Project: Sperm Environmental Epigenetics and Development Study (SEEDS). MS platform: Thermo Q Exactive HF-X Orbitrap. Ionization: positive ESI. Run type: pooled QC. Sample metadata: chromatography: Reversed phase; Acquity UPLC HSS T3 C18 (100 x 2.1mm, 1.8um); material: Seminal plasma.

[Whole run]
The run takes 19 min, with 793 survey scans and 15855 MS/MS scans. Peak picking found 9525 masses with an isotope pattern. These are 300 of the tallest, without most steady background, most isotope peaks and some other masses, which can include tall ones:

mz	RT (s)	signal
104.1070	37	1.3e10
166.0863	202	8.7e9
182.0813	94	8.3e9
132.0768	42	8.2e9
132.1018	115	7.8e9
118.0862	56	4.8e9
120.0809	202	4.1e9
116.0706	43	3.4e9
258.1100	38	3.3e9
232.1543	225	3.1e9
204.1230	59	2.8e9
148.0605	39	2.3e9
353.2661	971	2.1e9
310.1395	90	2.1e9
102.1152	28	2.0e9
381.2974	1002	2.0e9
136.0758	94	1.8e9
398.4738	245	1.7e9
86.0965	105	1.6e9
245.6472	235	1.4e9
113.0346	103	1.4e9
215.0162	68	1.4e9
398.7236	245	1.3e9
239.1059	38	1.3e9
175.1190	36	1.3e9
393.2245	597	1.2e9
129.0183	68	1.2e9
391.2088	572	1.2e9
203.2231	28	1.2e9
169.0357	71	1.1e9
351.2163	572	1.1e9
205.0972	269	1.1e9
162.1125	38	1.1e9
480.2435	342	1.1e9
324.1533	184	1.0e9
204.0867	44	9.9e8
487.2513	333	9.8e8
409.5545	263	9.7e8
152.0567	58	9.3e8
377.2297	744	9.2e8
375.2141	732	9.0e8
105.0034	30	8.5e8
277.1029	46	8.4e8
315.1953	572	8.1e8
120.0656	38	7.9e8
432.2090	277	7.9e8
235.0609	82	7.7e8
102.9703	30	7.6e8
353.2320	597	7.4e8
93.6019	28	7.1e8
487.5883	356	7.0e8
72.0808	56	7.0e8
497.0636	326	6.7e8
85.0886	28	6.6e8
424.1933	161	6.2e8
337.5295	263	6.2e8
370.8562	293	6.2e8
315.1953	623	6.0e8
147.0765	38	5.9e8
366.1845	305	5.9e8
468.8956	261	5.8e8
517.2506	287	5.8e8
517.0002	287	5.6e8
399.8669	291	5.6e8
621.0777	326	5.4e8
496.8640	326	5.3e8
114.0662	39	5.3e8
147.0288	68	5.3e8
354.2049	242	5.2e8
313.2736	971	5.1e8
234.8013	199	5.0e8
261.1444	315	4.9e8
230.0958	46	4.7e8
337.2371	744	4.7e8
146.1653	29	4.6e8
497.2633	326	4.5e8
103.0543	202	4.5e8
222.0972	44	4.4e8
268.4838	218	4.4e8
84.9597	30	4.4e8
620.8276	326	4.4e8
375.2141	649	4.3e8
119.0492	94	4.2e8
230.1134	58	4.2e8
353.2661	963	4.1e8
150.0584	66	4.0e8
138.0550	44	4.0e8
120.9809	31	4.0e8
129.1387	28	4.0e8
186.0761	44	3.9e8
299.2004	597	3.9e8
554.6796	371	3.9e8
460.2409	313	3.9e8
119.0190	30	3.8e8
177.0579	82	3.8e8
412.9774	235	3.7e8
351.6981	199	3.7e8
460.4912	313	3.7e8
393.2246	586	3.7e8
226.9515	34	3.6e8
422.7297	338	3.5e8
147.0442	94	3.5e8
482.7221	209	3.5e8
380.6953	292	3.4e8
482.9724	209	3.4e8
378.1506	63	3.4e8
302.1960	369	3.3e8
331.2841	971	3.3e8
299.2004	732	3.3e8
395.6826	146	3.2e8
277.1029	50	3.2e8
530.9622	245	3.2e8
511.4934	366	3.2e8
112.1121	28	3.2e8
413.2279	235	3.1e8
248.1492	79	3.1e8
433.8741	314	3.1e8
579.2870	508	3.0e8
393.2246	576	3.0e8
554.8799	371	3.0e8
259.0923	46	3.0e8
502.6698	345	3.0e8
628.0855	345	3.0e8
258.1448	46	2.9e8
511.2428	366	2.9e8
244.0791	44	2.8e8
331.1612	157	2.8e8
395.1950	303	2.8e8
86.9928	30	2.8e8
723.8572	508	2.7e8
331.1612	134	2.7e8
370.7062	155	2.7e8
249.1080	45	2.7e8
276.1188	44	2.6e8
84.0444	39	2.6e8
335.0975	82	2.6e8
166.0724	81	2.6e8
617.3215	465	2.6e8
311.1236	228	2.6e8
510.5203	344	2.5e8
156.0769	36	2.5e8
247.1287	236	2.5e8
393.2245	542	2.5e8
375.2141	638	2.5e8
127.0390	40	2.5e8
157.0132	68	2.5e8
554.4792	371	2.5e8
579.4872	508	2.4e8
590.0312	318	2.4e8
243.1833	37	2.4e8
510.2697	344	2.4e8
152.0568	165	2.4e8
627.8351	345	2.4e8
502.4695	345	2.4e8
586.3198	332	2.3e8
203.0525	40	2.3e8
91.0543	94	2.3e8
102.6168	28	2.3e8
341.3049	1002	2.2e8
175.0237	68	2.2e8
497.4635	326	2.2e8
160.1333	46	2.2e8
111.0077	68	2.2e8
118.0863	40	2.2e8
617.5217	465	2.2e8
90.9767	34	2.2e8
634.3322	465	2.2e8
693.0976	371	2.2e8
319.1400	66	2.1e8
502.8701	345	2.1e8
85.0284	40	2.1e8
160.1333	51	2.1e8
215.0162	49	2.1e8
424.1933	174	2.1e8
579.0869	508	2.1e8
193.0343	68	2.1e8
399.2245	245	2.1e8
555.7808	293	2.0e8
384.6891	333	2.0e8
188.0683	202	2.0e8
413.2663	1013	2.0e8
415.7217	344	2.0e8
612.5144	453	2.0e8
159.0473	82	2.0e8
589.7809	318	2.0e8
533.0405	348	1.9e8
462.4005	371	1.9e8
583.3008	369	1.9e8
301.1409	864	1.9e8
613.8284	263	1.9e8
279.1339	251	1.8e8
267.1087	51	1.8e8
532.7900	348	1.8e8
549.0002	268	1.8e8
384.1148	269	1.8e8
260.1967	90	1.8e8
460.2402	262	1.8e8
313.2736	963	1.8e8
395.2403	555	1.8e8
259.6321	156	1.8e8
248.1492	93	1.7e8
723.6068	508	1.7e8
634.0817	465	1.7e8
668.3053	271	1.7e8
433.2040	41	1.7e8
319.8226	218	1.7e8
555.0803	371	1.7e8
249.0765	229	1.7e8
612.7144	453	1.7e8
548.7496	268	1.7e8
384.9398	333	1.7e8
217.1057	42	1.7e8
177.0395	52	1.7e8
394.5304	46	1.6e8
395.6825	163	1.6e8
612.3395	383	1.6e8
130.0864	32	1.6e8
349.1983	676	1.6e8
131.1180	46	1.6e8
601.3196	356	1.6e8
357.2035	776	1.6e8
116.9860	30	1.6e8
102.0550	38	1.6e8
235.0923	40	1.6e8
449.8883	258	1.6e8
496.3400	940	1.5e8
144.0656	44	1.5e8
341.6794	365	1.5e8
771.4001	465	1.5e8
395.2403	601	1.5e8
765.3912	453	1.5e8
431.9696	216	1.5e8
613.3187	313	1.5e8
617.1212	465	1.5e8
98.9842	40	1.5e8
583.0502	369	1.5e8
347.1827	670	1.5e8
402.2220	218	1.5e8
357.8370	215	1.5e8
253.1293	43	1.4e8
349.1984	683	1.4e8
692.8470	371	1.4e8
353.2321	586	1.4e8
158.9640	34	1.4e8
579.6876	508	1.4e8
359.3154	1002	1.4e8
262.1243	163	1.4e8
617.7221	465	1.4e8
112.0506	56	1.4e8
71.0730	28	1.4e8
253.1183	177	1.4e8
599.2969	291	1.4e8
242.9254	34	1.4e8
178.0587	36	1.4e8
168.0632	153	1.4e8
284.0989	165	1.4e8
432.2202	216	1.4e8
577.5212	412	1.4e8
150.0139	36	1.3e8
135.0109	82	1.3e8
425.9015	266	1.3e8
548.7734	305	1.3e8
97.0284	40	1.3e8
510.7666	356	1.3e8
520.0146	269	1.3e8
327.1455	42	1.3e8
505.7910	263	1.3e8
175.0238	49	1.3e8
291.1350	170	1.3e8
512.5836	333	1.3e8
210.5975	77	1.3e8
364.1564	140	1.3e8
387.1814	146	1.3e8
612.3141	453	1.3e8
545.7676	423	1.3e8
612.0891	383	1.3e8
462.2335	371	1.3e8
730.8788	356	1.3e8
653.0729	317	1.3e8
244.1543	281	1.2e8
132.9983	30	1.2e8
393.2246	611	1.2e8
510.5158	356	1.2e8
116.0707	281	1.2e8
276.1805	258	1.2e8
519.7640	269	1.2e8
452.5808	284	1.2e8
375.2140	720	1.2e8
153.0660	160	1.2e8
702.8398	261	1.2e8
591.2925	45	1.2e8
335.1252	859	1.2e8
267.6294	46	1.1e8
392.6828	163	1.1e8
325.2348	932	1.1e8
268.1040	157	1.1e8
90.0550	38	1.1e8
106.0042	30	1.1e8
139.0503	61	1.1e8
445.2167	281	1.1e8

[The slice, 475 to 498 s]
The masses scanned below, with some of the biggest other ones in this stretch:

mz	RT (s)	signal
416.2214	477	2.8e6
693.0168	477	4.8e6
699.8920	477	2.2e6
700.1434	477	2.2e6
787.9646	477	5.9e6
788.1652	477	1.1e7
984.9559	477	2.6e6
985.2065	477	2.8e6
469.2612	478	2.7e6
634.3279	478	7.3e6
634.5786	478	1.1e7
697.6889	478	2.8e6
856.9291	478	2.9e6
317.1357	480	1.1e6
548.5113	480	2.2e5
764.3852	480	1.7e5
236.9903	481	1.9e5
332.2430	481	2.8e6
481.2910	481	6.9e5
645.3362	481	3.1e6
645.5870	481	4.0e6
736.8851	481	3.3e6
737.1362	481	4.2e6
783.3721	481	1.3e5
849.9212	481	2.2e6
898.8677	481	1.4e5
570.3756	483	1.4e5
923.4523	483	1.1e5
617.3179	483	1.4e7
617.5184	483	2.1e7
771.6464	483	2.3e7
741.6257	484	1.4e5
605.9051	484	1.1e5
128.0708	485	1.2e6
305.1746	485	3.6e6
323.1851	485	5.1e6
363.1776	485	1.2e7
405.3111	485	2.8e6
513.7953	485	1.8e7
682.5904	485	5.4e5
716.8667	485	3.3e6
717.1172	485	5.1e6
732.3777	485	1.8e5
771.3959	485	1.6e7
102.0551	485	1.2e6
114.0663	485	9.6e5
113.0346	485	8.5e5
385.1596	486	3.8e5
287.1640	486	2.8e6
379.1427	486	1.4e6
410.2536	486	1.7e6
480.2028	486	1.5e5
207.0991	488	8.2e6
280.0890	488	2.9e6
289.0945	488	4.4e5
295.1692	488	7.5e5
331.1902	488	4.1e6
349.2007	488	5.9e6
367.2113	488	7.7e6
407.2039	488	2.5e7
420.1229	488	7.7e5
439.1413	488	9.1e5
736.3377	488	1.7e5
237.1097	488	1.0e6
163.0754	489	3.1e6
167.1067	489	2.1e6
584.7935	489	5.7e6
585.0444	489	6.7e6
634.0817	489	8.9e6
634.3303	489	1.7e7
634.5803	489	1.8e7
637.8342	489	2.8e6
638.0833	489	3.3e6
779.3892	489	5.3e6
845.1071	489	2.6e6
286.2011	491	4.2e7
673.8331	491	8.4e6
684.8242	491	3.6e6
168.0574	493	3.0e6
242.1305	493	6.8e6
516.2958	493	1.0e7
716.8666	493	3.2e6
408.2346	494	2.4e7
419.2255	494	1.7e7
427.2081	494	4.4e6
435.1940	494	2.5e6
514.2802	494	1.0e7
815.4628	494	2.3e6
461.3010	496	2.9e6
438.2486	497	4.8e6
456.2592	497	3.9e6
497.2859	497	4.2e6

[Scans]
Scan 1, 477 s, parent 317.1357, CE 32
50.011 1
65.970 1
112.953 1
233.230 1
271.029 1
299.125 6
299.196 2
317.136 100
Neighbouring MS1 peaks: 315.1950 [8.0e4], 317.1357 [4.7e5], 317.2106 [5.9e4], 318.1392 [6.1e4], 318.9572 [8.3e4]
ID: Tentative composition C16H22NaO5+.

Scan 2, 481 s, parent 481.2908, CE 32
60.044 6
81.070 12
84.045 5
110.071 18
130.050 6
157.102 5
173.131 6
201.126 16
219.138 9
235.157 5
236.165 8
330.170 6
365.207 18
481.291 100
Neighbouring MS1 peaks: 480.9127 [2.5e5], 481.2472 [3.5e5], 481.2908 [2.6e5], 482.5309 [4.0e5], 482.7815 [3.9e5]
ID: Tentative composition C25H41N2O7+. A better scan would help confirm this. The spectrum may be mixed.
Peak formulas, by exact mass: m/z 481.291 C25H41N2O7+ precursor; m/z 365.207 C19H29N2O5+; m/z 236.165 C14H22NO2+; m/z 235.157 C14H21NO2+•; m/z 219.138 C14H19O2+; m/z 157.102 C12H13+; m/z 130.050 C5H8NO3+; m/z 84.045 C4H6NO+; m/z 81.070 C6H9+; m/z 60.044 C2H6NO+

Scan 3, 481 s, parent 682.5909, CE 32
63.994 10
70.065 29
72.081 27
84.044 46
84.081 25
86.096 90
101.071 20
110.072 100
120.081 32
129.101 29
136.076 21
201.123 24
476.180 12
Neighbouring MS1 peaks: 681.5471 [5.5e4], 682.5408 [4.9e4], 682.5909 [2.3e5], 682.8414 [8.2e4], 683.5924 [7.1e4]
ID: By mass alone: 136.076 C8H10NO+, 120.081 C8H10N+, 110.072 C5H8N3+, 101.071 C4H9N2O+, 86.096 C5H12N+, 84.081 C5H10N+, 84.044 C4H6NO+, 72.081 C4H10N+, 70.065 C4H8N+. Commonly read as 136.076 (tyrosine immonium), 120.081 (phenylalanine immonium), 110.072 (histidine immonium), though other structures fit. No confident formula. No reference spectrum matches.

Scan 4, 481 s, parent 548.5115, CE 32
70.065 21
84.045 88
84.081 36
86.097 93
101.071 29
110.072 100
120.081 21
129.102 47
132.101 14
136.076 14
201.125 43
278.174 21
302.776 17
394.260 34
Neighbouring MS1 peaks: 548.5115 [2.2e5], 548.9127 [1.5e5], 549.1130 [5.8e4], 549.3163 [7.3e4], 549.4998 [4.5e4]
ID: By mass alone: 129.102 C6H13N2O+, 120.081 C8H10N+, 110.072 C5H8N3+, 101.071 C4H9N2O+, 86.097 C5H12N+, 84.081 C5H10N+, 84.045 C4H6NO+, 70.065 C4H8N+. Commonly read as 120.081 (phenylalanine immonium), 110.072 (histidine immonium), 86.097 (leucine or isoleucine immonium), though other structures fit. No confident formula. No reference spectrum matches.

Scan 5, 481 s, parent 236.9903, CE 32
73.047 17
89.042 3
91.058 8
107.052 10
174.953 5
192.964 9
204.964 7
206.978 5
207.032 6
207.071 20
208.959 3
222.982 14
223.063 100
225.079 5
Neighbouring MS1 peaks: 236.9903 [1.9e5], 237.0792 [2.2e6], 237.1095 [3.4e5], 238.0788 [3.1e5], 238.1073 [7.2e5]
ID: Likely siloxane background ion. The spectrum may be mixed.

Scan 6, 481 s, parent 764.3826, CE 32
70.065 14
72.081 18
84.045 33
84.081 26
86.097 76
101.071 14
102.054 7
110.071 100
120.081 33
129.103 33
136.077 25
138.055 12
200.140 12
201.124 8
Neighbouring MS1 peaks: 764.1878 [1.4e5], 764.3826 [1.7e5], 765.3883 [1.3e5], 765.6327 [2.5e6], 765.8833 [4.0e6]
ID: By mass alone: 138.055 C7H8NO2+, 129.103 C6H13N2O+, 120.081 C8H10N+, 110.071 C5H8N3+, 101.071 C4H9N2O+, 86.097 C5H12N+, 84.081 C5H10N+, 84.045 C4H6NO+, 72.081 C4H10N+, 70.065 C4H8N+. Commonly read as 120.081 (phenylalanine immonium), 110.071 (histidine immonium), 86.097 (leucine or isoleucine immonium), though other structures fit. No confident formula. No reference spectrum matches. The spectrum may be mixed.

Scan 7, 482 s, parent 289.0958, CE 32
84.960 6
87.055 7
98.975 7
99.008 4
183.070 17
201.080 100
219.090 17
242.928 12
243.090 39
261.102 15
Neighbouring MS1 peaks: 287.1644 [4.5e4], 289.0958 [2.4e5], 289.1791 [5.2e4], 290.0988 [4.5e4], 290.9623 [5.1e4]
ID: Losses from the precursor: CO to 261.102, CH2O2 to 243.090. By mass alone: 87.055 C3H7N2O+. Formula candidates: C9H23O6P2+ 0.22. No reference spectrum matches.

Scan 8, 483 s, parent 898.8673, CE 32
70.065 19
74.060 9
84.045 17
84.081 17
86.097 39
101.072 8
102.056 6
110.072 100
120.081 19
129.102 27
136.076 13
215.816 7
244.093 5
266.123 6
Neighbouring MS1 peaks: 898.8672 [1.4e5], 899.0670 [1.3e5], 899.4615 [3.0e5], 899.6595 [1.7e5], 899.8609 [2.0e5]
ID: By mass alone: 136.076 C8H10NO+, 129.102 C6H13N2O+, 120.081 C8H10N+, 110.072 C5H8N3+, 102.056 C4H8NO2+, 86.097 C5H12N+, 84.081 C5H10N+, 84.045 C4H6NO+, 74.060 C3H8NO+, 70.065 C4H8N+. Commonly read as 120.081 (phenylalanine immonium), 110.072 (histidine immonium), 86.097 (leucine or isoleucine immonium), though other structures fit. No confident formula. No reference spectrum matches. The spectrum may be mixed.

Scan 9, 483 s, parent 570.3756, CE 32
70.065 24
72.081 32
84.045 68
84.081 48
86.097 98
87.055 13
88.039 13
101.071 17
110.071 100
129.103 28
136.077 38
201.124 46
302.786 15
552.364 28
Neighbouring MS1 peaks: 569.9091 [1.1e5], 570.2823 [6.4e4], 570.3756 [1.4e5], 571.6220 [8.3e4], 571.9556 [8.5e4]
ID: Formula candidates: C29H52N3O8+ 0.63. If right, neutral C29H51N3O8, [M+H]+. If C29H52N3O8+: assigned ions: 552.364 C29H50N3O7+, 201.124 C9H17N2O3+, 136.077 C8H10NO+, 129.103 C6H13N2O+, 110.071 C5H8N3+, 101.071 C4H9N2O+, 88.039 C3H6NO2+, 87.055 C3H7N2O+, 86.097 C5H12N+, 84.081 C5H10N+, 84.045 C4H6NO+, 72.081 C4H10N+, 70.065 C4H8N+. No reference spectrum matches. The spectrum may be mixed.

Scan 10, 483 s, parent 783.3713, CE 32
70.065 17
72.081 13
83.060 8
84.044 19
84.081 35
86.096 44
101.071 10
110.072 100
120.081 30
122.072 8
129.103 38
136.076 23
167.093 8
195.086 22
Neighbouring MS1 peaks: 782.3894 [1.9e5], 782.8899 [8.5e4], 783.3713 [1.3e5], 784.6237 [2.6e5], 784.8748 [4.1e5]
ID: By mass alone: 167.093 C7H11N4O+, 136.076 C8H10NO+, 129.103 C6H13N2O+, 120.081 C8H10N+, 110.072 C5H8N3+, 101.071 C4H9N2O+, 86.096 C5H12N+, 84.081 C5H10N+, 84.044 C4H6NO+, 83.060 C4H7N2+, 72.081 C4H10N+, 70.065 C4H8N+. Commonly read as 136.076 (tyrosine immonium), 120.081 (phenylalanine immonium), 110.072 (histidine immonium), though other structures fit. No confident formula. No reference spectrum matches. The spectrum may be mixed.

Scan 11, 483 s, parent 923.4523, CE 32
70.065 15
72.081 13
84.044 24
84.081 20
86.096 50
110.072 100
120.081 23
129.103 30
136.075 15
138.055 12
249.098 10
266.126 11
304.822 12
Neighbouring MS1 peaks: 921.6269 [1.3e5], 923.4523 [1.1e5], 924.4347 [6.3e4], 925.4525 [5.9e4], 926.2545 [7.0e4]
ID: By mass alone: 138.055 C7H8NO2+, 129.103 C6H13N2O+, 120.081 C8H10N+, 110.072 C5H8N3+, 86.096 C5H12N+, 84.081 C5H10N+, 84.044 C4H6NO+, 72.081 C4H10N+, 70.065 C4H8N+. Commonly read as 120.081 (phenylalanine immonium), 110.072 (histidine immonium), 86.096 (leucine or isoleucine immonium), though other structures fit. No confident formula. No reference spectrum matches.

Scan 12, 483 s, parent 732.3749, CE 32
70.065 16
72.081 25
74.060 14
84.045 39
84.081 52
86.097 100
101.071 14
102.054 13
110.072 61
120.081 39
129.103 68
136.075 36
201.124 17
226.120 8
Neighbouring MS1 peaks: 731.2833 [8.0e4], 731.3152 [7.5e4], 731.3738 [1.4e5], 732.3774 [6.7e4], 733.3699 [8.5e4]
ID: By mass alone: 136.075 C8H10NO+, 129.103 C6H13N2O+, 120.081 C8H10N+, 110.072 C5H8N3+, 101.071 C4H9N2O+, 86.097 C5H12N+, 84.081 C5H10N+, 84.045 C4H6NO+, 74.060 C3H8NO+, 72.081 C4H10N+, 70.065 C4H8N+. Commonly read as 136.075 (tyrosine immonium), 120.081 (phenylalanine immonium), 110.072 (histidine immonium), though other structures fit. No confident formula. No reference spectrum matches. The spectrum may be mixed.

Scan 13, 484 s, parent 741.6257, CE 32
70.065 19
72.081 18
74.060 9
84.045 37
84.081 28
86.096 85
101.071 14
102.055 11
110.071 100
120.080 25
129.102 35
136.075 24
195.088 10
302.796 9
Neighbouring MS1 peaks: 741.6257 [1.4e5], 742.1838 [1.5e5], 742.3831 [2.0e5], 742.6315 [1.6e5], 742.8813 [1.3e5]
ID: By mass alone: 120.080 C8H10N+, 110.071 C5H8N3+, 102.055 C4H8NO2+, 101.071 C4H9N2O+, 86.096 C5H12N+, 84.081 C5H10N+, 84.045 C4H6NO+, 74.060 C3H8NO+, 72.081 C4H10N+, 70.065 C4H8N+. Commonly read as 120.080 (phenylalanine immonium), 110.071 (histidine immonium), 86.096 (leucine or isoleucine immonium), though other structures fit. No confident formula. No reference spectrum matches. The spectrum may be mixed.

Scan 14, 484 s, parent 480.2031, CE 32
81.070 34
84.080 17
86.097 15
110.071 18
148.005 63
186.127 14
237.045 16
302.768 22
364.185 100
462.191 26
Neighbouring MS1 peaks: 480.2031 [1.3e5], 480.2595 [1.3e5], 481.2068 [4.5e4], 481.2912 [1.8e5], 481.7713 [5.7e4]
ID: Tentative composition C22H35NNaO7S+. This ion alone may not settle the call.
Peak formulas, by exact mass: m/z 462.191 C22H33NNaO6S+ loss of H2O; m/z 364.185 C18H29NaO6+•; m/z 237.045 C11H11NO3S+•; m/z 148.005 C2H7NNaO3S+; m/z 86.097 C5H12N+; m/z 84.080 C5H10N+; m/z 81.070 C6H9+

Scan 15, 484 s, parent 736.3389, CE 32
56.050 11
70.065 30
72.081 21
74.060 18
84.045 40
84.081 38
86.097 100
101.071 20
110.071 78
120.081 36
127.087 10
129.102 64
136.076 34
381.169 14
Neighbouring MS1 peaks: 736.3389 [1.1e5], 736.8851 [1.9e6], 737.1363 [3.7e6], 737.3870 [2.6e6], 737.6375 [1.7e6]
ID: By mass alone: 136.076 C8H10NO+, 129.102 C6H13N2O+, 127.087 C6H11N2O+, 120.081 C8H10N+, 110.071 C5H8N3+, 101.071 C4H9N2O+, 86.097 C5H12N+, 84.081 C5H10N+, 84.045 C4H6NO+, 74.060 C3H8NO+, 72.081 C4H10N+, 70.065 C4H8N+, 56.050 C3H6N+. Commonly read as 136.076 (tyrosine immonium), 120.081 (phenylalanine immonium), 110.071 (histidine immonium), though other structures fit. No confident formula. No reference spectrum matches. The spectrum may be mixed.

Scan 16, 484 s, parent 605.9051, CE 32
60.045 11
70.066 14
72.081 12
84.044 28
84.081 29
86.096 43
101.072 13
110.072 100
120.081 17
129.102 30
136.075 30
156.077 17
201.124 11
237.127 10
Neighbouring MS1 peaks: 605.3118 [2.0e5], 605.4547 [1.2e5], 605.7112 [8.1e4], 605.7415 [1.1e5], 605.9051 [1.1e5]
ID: By mass alone: 156.077 C6H10N3O2+, 129.102 C6H13N2O+, 120.081 C8H10N+, 110.072 C5H8N3+, 86.096 C5H12N+, 84.081 C5H10N+, 84.044 C4H6NO+, 72.081 C4H10N+, 70.066 C4H8N+, 60.045 C2H6NO+. Commonly read as 120.081 (phenylalanine immonium), 110.072 (histidine immonium), 86.096 (leucine or isoleucine immonium), though other structures fit. No confident formula. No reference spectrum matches. The spectrum may be mixed.

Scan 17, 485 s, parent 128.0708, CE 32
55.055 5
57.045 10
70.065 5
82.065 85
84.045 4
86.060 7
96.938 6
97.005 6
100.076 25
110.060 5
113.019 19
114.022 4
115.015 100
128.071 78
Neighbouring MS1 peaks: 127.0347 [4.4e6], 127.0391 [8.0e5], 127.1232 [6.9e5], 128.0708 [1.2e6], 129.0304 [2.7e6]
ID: The ion is C6H10NO2+.

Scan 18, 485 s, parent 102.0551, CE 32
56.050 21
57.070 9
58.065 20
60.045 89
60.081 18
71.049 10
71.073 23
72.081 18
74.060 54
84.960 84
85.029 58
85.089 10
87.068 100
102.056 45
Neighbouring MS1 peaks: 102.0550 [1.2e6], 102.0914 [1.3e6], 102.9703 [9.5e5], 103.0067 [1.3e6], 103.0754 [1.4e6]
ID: The ion is C4H8NO2+. The spectrum may be mixed.

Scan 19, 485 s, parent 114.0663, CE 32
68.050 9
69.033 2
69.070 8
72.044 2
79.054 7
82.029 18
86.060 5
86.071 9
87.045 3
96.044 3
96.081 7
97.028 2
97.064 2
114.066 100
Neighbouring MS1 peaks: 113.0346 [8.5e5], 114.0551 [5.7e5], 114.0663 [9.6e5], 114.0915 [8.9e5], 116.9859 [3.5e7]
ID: The ion is C4H8N3O+. The spectrum may be mixed.

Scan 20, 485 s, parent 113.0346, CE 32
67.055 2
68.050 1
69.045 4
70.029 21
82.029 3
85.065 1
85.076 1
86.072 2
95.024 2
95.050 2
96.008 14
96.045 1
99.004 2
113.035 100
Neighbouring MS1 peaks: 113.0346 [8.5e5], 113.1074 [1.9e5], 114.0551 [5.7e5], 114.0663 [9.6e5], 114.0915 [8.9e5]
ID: Tentatively Uracil, O=c1cc[nH]c(=O)[nH]1 (C4H4N2O2, [M+H]+).
Possible structures for C4H4N2O2 [M+H]+ (probability): Uracil, O=c1cc[nH]c(=O)[nH]1 0.65; not listed 0.35
Peak formulas, by exact mass: m/z 113.035 C4H5N2O2+ precursor; m/z 96.008 C4H2NO2+ loss of NH3; m/z 95.024 C4H3N2O+ loss of H2O; m/z 70.029 C3H4NO+ loss of HNCO; m/z 69.045 C3H5N2+ loss of CO2

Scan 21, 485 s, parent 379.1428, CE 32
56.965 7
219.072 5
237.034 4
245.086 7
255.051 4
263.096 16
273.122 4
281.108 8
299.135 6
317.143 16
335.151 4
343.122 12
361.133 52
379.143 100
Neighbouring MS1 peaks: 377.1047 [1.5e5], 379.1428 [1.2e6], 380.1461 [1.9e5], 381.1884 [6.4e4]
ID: Losses from the precursor: H2O to 361.133, 2 H2O to 343.122. No confident formula. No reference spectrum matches.

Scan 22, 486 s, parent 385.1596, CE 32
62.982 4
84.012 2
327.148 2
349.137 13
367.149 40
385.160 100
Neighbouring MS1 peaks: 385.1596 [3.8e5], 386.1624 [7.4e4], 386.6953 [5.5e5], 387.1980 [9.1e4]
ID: Losses from the precursor: H2O to 367.149. No confident formula. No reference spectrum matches.

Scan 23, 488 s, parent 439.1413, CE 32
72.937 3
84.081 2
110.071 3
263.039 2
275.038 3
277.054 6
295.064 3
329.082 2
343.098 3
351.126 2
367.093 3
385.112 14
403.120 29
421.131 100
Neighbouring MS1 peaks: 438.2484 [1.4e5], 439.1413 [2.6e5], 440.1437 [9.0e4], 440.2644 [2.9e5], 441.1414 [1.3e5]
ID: Losses from the precursor: H2O to 421.131, 2 H2O to 403.120. Formula candidates: C20H22F3N4O2S+ 0.10. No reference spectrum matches.

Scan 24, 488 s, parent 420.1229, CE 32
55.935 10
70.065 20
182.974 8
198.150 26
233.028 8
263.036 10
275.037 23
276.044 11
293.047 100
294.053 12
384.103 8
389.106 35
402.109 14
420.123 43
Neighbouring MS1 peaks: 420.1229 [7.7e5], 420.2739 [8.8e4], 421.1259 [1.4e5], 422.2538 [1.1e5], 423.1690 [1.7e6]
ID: Likely iron adduct ion: FeC17H31NO5Cl+.

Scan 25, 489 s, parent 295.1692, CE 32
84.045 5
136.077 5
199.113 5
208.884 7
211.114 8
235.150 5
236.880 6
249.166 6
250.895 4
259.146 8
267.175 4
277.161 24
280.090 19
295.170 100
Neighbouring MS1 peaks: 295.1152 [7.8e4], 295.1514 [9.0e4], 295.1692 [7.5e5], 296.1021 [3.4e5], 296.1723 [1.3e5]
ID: Losses from the precursor: CO to 267.175. By mass alone: 84.045 C4H6NO+. Commonly read as 84.045 (glutamate or glutamine fragment), though other structures fit. No confident formula. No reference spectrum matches.

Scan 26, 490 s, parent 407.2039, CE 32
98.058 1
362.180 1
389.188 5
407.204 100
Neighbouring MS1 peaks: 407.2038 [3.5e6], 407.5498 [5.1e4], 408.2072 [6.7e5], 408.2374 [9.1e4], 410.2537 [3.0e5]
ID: Tentative composition C20H32NaO7+. A better scan would help confirm this.

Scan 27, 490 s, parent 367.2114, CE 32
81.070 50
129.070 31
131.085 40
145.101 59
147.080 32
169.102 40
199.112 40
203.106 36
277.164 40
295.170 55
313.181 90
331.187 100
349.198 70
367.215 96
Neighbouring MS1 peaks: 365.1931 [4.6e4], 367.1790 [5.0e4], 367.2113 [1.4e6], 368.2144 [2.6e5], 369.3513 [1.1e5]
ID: By mass alone: 169.102 C13H13+, 145.101 C11H13+, 131.085 C10H11+, 129.070 C10H9+, 81.070 C6H9+. No confident formula. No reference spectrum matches.

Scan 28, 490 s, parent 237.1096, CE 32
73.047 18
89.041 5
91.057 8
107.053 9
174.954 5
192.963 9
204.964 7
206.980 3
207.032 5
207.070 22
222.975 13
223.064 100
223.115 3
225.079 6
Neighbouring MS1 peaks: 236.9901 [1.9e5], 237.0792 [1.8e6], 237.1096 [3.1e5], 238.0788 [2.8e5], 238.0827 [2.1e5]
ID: Likely siloxane background ion. The spectrum may be mixed.

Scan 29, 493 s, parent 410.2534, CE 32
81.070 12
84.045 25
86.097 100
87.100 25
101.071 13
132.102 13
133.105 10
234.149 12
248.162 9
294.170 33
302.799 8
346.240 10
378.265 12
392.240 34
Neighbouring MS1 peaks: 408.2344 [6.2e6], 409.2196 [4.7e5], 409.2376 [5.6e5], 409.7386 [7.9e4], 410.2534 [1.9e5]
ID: By mass alone: 132.102 C6H14NO2+, 101.071 C4H9N2O+, 86.097 C5H12N+, 84.045 C4H6NO+, 81.070 C6H9+. Commonly read as 86.097 (leucine or isoleucine immonium), 84.045 (glutamate or glutamine fragment), though other structures fit. No confident formula. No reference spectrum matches.

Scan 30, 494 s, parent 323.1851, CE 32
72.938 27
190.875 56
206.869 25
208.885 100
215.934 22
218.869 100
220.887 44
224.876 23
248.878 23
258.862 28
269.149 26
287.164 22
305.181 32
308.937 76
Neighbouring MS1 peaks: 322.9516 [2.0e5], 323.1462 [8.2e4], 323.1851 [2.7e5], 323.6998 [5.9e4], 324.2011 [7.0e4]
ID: Tentative composition C18H27O5+. Much of the strong signal is not assigned to this ion. The spectrum may be mixed.

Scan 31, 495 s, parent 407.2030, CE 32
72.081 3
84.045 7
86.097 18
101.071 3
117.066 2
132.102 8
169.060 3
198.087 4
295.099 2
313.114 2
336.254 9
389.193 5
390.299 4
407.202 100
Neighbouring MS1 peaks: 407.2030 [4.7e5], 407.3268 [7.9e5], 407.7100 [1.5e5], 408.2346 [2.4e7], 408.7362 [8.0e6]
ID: By mass alone: 169.060 C7H9N2O3+, 132.102 C6H14NO2+, 117.066 C4H9N2O2+, 101.071 C4H9N2O+, 86.097 C5H12N+, 84.045 C4H6NO+, 72.081 C4H10N+. Commonly read as 86.097 (leucine or isoleucine immonium), 84.045 (glutamate or glutamine fragment), though other structures fit. No confident formula. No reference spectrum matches. The spectrum may be mixed.

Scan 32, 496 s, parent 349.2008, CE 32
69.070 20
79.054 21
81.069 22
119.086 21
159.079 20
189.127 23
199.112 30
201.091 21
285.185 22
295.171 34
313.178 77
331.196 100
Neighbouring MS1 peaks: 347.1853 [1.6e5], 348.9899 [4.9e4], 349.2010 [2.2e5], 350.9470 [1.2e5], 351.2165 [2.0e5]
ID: Ion C20H29O5+, likely [M+H]+ of C20H28O5; structure open.

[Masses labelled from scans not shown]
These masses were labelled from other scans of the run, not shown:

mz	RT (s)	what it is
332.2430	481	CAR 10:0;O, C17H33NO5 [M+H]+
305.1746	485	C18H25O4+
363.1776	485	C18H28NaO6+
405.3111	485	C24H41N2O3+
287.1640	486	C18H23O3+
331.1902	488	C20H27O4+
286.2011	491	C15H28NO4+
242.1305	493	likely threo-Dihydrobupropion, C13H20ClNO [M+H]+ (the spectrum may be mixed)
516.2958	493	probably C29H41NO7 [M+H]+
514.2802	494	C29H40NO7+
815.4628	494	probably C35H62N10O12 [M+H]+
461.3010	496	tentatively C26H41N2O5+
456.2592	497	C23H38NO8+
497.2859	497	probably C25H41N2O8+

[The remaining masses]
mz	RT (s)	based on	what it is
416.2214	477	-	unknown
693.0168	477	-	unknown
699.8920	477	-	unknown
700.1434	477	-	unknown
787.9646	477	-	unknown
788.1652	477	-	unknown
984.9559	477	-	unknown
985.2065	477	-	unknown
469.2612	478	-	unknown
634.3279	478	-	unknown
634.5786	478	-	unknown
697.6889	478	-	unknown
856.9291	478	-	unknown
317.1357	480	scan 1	tentatively C16H22NaO5+
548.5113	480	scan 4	unknown
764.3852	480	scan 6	unknown
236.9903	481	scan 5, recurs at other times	probably a siloxane background ion (perhaps background, or a peak's tail)
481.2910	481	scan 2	tentatively C25H41N2O7+ (the spectrum may be mixed)
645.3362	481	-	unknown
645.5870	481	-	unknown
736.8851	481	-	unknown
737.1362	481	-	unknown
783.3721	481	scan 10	unknown
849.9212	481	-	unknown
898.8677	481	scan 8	unknown
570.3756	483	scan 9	unknown
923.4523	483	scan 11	unknown
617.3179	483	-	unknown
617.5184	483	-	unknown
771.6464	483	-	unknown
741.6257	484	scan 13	unknown
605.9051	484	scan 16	unknown
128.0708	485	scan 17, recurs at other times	probably C6H10NO2+ (perhaps background, or a peak's tail)
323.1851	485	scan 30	tentatively C18H27O5+ (the spectrum may be mixed)
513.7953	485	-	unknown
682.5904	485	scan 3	unknown
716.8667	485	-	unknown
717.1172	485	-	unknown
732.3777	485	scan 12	unknown
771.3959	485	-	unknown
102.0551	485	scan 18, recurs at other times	probably C4H8NO2+ (the spectrum may be mixed) (perhaps background, or a peak's tail)
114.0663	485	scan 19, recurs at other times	probably C4H8N3O+ (the spectrum may be mixed) (perhaps background, or a peak's tail)
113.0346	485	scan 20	tentatively Uracil, C4H4N2O2 [M+H]+
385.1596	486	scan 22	unknown
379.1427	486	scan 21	unknown
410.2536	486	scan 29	unknown
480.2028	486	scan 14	tentatively C22H35NNaO7S+
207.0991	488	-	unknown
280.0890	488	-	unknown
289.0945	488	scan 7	unknown
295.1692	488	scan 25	unknown
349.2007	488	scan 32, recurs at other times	probably C20H28O5 [M+H]+ (perhaps background, or a peak's tail)
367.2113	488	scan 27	unknown
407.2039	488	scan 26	tentatively C20H32NaO7+
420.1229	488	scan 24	probably an iron adduct ion
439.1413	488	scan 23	unknown
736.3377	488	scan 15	unknown
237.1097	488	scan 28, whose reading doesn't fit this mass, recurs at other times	unknown (perhaps background, or a peak's tail)
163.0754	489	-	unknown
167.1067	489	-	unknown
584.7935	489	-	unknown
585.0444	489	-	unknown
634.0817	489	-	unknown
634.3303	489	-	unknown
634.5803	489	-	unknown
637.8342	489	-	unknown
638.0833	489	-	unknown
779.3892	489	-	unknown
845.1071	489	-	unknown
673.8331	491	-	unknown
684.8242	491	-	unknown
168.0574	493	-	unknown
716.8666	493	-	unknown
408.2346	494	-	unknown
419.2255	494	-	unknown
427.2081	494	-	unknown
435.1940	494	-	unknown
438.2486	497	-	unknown